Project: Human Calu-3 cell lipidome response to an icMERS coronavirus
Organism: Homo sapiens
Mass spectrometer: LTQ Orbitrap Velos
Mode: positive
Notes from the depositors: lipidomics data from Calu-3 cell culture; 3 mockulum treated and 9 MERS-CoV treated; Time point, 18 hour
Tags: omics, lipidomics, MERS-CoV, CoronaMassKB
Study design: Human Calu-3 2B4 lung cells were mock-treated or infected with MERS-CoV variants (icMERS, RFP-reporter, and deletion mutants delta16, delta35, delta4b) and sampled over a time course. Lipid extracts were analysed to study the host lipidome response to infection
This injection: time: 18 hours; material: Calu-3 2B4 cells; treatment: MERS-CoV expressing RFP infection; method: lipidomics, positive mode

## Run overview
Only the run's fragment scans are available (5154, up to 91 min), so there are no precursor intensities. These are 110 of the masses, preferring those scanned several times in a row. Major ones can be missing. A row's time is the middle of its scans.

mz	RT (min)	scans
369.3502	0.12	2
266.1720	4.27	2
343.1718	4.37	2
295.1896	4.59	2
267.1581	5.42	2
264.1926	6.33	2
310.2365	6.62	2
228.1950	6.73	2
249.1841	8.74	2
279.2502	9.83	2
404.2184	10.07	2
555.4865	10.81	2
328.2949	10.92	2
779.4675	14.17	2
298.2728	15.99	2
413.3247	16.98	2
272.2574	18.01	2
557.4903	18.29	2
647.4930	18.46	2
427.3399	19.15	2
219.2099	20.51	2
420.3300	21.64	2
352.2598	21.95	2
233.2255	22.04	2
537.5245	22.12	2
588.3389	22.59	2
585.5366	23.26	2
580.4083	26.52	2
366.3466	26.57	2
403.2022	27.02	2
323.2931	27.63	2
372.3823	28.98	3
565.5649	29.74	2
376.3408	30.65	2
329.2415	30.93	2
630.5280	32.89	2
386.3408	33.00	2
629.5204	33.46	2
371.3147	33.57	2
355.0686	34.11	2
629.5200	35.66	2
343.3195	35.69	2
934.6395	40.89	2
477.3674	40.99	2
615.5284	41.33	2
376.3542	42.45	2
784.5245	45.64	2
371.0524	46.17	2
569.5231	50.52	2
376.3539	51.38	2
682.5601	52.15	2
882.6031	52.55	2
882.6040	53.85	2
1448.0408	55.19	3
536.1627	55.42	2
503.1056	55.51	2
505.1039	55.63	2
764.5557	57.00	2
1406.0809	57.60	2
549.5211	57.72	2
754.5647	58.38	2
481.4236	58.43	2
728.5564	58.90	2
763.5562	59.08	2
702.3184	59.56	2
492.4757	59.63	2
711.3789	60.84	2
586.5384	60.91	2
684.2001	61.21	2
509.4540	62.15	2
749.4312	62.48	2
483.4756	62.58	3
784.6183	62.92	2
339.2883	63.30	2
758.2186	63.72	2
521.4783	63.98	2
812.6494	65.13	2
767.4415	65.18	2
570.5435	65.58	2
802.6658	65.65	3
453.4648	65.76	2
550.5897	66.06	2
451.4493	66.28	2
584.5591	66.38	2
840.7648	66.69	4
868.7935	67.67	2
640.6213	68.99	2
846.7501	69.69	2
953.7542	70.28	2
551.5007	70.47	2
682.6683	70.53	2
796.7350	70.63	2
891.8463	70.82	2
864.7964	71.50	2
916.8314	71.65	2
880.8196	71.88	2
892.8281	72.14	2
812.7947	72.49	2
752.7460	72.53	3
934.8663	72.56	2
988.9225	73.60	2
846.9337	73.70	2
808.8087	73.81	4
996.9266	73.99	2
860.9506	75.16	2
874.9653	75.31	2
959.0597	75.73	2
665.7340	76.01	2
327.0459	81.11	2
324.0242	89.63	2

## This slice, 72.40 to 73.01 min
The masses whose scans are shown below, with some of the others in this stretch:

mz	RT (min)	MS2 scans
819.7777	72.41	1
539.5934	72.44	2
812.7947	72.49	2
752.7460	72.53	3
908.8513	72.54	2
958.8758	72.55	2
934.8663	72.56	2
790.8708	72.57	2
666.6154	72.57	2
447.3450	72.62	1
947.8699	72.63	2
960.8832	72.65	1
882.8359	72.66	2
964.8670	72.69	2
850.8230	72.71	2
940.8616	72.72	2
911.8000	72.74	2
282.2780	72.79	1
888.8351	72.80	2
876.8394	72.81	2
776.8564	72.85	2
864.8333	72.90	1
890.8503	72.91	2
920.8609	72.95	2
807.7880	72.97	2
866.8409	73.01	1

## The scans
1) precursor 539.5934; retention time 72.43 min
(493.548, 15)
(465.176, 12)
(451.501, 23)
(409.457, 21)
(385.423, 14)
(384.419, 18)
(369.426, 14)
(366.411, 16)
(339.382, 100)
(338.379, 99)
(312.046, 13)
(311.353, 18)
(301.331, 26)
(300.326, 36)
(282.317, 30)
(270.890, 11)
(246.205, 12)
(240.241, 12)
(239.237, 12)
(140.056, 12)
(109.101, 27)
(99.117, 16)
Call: Small ions: 109.101 C8H13+, 99.117 C7H15+.

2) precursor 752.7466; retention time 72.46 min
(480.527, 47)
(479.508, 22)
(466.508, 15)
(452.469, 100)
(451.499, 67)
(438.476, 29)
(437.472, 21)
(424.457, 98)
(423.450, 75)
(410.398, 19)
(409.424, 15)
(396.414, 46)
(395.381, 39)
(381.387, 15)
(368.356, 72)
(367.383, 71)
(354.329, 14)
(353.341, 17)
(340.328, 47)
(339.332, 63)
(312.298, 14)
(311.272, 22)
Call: Ion formula probably C48H98NO4+. This scan alone may not settle the call.

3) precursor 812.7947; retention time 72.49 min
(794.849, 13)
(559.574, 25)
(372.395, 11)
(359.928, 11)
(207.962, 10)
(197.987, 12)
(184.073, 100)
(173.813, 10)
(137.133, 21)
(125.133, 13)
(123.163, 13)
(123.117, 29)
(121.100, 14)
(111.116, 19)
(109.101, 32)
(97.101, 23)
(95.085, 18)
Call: Small ions: 137.133 C10H17+, 125.133 C9H17+, 123.117 C9H15+, 111.116 C8H15+, 109.101 C8H13+, 97.101 C7H13+, 95.085 C7H11+.

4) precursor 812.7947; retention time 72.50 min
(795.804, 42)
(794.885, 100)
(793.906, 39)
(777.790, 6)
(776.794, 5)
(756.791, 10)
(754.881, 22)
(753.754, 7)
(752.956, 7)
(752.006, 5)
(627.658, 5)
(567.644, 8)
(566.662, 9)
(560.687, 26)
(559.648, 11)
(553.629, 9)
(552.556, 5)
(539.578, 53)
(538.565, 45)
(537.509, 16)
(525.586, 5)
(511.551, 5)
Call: Ion formula probably C51H104NO5+. The selected precursor is its M+2 isotope peak.

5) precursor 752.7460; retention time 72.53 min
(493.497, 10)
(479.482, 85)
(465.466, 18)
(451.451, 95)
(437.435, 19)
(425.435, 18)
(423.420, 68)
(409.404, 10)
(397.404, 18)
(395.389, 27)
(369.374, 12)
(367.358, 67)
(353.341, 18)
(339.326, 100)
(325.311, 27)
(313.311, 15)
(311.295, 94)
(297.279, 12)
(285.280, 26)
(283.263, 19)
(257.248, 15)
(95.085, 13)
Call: Likely formula C48H94O4 ([M+NH4]+, ion C48H98NO4+).
Peaks:
  m/z 95.085 C7H11+
  m/z 257.248 C16H33O2+
  m/z 283.263 C18H35O2+
  m/z 285.280 C18H37O2+
  m/z 297.279 C19H37O2+
  m/z 311.295 C20H39O2+
  m/z 313.311 C20H41O2+
  m/z 325.311 C21H41O2+
  m/z 339.326 C22H43O2+
  m/z 353.341 C23H45O2+
  m/z 367.358 C24H47O2+
  m/z 369.374 C24H49O2+
  m/z 395.389 C26H51O2+
  m/z 397.404 C26H53O2+
  m/z 409.404 C27H53O2+
  m/z 423.420 C28H55O2+
  m/z 425.435 C28H57O2+
  m/z 437.435 C29H57O2+
  m/z 451.451 C30H59O2+
  m/z 465.466 C31H61O2+
  m/z 479.482 C32H63O2+
  m/z 493.497 C33H65O2+

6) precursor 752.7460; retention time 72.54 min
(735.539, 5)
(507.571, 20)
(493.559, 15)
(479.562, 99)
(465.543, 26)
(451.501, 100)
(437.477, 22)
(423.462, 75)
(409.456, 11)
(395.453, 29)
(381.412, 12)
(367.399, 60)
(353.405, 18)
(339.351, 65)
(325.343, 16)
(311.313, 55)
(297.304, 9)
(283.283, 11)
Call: Ion formula probably C48H98NO4+.

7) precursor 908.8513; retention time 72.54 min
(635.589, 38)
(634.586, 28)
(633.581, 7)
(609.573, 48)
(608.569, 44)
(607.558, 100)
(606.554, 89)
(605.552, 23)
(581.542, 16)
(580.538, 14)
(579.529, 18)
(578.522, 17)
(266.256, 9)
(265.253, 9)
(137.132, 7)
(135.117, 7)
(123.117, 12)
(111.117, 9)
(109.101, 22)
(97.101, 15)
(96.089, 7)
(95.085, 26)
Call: Ion formula C57H112NO6+; adduct and structure open. The selected precursor is its M+2 isotope peak.

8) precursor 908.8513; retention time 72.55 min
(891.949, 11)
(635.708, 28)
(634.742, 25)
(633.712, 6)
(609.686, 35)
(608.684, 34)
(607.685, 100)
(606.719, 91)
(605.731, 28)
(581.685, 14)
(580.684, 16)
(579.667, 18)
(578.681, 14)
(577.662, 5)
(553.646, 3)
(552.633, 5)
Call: Ion formula probably C57H112NO6+. The selected precursor is its M+2 isotope peak.

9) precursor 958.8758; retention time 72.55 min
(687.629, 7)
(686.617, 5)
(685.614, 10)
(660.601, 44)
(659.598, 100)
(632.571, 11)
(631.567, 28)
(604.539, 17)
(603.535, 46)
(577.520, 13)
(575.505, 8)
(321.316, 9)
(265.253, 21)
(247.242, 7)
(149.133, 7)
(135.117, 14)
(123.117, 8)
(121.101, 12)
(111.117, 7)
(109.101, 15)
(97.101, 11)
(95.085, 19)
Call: [M+NH4]+ of TG 58:3, C61H112O6 (rule-based lipid annotation).
Peaks:
  m/z 95.085 C7H11+
  m/z 97.101 C7H13+
  m/z 109.101 C8H13+
  m/z 111.117 C8H15+
  m/z 121.101 C9H13+
  m/z 123.117 C9H15+
  m/z 135.117 C10H15+
  m/z 149.133 C11H17+
  m/z 247.242 C18H31+
  m/z 265.253 C18H33O+
  m/z 321.316 C22H41O+
  m/z 575.505 C37H67O4+
  m/z 577.520 C37H69O4+
  m/z 603.535 C39H71O4+
  m/z 631.567 C41H75O4+
  m/z 659.598 C43H79O4+
  m/z 685.614 C45H81O4+
  m/z 687.629 C45H83O4+

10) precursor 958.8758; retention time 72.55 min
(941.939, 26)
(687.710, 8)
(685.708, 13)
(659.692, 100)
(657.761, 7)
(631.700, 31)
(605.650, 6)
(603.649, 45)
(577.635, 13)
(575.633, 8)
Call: Ion formula probably C61H116NO6+. This scan alone may not settle the call.

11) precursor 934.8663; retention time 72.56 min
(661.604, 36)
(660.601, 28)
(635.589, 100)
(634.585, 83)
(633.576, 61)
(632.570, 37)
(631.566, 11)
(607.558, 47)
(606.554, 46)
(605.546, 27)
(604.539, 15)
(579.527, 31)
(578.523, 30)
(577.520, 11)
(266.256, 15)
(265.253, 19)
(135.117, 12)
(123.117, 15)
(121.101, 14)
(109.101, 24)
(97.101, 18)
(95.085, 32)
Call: Ion formula C59H114NO6+; adduct and structure open. The selected precursor is its M+2 isotope peak.

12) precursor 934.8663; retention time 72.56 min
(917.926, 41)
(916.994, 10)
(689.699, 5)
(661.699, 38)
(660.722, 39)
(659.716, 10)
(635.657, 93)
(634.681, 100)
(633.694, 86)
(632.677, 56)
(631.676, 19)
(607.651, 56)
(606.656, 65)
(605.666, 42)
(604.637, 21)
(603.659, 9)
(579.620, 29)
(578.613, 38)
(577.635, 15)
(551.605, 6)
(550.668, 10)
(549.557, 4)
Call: Ion formula probably C59H114NO6+. The selected precursor is its M+2 isotope peak.

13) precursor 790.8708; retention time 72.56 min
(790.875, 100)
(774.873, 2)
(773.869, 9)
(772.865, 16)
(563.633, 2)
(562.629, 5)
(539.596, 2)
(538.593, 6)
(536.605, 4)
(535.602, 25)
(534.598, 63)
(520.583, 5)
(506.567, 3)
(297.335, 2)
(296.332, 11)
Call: [M+H]+ of C54H111NO; a weak lead is N,N-dioctadecyloctadecan-1-amine oxide, CCCCCCCCCCCCCCCCCC[N+]([O-])(CCCCCCCCCCCCCCCCCC)CCCCCCCCCCCCCCCCCC or something close to it.
Peaks:
  m/z 296.332 C20H42N+
  m/z 506.567 C35H72N+
  m/z 520.583 C36H74N+
  m/z 534.598 C37H76N+
  m/z 538.593 C36H76NO+
  m/z 562.629 C39H80N+
  m/z 772.865 C54H110N+ loss of H2O
  m/z 790.875 precursor

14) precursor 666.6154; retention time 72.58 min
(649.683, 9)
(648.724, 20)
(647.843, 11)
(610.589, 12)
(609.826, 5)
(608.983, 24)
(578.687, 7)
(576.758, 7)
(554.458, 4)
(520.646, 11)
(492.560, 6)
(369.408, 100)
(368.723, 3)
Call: Likely inorganic or metal-containing ion.

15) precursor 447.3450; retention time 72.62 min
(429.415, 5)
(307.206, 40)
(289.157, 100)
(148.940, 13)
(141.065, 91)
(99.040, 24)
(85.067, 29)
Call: Ion formula probably C28H47O4+. This scan alone may not settle the call. Much of the strong signal is not assigned to this ion.

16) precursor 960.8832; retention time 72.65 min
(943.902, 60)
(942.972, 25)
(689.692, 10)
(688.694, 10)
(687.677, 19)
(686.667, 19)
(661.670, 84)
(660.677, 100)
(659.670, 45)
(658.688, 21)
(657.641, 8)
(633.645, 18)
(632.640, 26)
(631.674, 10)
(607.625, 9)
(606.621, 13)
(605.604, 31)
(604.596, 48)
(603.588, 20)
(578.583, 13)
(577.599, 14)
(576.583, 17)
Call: Ion formula probably C61H116NO6+. The selected precursor is its M+2 isotope peak.

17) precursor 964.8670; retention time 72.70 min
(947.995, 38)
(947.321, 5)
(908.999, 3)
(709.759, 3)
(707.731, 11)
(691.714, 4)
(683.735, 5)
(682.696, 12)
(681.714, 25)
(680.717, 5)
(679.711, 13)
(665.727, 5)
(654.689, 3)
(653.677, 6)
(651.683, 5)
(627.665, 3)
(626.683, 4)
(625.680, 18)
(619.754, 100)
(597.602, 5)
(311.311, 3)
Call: Ion formula probably C63H114NO5+. This scan alone may not settle the call.

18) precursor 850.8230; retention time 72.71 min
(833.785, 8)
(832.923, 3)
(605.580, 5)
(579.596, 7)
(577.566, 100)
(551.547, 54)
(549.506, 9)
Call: Ion formula probably C54H108NO5+. This scan alone may not settle the call.

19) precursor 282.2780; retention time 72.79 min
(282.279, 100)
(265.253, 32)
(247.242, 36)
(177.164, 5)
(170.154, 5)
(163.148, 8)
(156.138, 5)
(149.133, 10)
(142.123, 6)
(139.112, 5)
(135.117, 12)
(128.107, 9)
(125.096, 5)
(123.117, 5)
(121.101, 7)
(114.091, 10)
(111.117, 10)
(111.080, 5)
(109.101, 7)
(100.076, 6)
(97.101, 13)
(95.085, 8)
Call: C18H35NO, seen as [M+H]+: FA 18:1 amide. The chain is known only by its carbons and double bonds.
Peaks:
  m/z 95.085 C7H11+ loss of C11H25NO
  m/z 97.101 C7H13+ loss of C11H23NO
  m/z 100.076 C5H10NO+ loss of C13H26
  m/z 109.101 C8H13+ loss of C10H23NO
  m/z 111.080 C7H11O+ loss of C11H25N
  m/z 111.117 C8H15+ loss of C10H21NO
  m/z 114.091 C6H12NO+ loss of C12H24
  m/z 121.101 C9H13+
  m/z 123.117 C9H15+ loss of C9H21NO
  m/z 125.096 C8H13O+ loss of C10H23N
  m/z 128.107 C7H14NO+ loss of C11H22
  m/z 135.117 C10H15+
  m/z 139.112 C9H15O+ loss of C9H21N
  m/z 142.123 C8H16NO+ loss of C10H20
  m/z 149.133 C11H17+
  m/z 156.138 C9H18NO+ loss of C9H18
  m/z 170.154 C10H20NO+ loss of C8H16
  m/z 247.242 C18H31+ loss of H2O + NH3
  m/z 265.253 C18H33O+ loss of NH3
  m/z 282.279 precursor

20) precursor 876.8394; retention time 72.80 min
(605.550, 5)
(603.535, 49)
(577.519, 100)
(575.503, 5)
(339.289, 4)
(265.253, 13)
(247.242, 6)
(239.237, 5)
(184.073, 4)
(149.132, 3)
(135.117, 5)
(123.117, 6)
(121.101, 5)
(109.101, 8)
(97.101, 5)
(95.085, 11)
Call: Ion C56H110NO5+; neutral C56H106O5, RDBE 4; structure open.
Peaks:
  m/z 95.085 C7H11+
  m/z 97.101 C7H13+
  m/z 109.101 C8H13+
  m/z 121.101 C9H13+
  m/z 123.117 C9H15+
  m/z 135.117 C10H15+
  m/z 239.237 C16H31O+
  m/z 247.242 C18H31+
  m/z 265.253 C18H33O+
  m/z 577.519 C37H69O4+
  m/z 605.550 C39H73O4+

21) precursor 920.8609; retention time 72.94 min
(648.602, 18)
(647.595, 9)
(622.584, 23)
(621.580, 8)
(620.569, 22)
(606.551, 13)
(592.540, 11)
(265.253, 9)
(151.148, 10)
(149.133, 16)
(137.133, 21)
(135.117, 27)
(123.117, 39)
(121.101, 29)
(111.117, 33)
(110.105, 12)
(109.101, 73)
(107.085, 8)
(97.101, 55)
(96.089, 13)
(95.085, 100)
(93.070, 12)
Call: Ion formula probably C58H114NO6+.
Peaks:
  m/z 93.070 C7H9+
  m/z 95.085 C7H11+
  m/z 97.101 C7H13+
  m/z 107.085 C8H11+
  m/z 109.101 C8H13+
  m/z 111.117 C8H15+
  m/z 121.101 C9H13+
  m/z 123.117 C9H15+
  m/z 135.117 C10H15+
  m/z 137.133 C10H17+
  m/z 149.133 C11H17+
  m/z 151.148 C11H19+
  m/z 265.253 C18H33O+
  m/z 621.580 C40H77O4+
  m/z 647.595 C42H79O4+

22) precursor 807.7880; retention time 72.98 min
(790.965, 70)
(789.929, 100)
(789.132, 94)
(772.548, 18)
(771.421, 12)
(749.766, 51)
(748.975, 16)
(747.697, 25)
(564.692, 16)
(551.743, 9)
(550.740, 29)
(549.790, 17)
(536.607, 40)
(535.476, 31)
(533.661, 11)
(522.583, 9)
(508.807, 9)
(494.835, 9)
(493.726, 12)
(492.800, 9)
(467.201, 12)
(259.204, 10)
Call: Ion formula probably C51H103N2O4+. Another ion of the same compound would help confirm this.

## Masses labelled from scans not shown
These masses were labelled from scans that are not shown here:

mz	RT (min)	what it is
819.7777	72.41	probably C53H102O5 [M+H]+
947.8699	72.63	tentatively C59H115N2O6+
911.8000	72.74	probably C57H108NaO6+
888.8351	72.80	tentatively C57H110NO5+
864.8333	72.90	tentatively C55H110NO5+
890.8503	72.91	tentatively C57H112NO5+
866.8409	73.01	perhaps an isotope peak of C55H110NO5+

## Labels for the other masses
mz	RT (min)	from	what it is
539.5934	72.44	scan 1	not assigned
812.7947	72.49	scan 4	perhaps an isotope peak of C51H104NO5+
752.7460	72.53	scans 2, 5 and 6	probably C48H94O4 [M+NH4]+
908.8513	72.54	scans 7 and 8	perhaps an isotope peak of C57H112NO6+
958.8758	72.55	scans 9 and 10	TG 58:3, C61H112O6 [M+NH4]+
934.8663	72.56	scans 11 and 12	perhaps an isotope peak of C59H114NO6+
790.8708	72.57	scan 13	tentatively N,N-dioctadecyloctadecan-1-amine oxide or an isomer, C54H111NO [M+H]+, usually a lab contaminant
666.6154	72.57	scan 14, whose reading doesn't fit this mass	not assigned
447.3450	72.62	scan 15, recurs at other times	tentatively C28H47O4+ (the spectrum may be mixed) (perhaps background, or a peak's tail)
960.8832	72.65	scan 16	perhaps an isotope peak of C61H116NO6+
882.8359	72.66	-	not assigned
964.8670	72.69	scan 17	tentatively C63H114NO5+
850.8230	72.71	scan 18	tentatively C54H108NO5+
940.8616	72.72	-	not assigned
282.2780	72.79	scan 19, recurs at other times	putatively FA 18:1 amide, C18H35NO [M+H]+, usually a lab contaminant (perhaps background, or a peak's tail)
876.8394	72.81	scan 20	C56H110NO5+
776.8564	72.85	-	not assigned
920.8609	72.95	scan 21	tentatively C58H114NO6+
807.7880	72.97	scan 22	tentatively C51H103N2O4+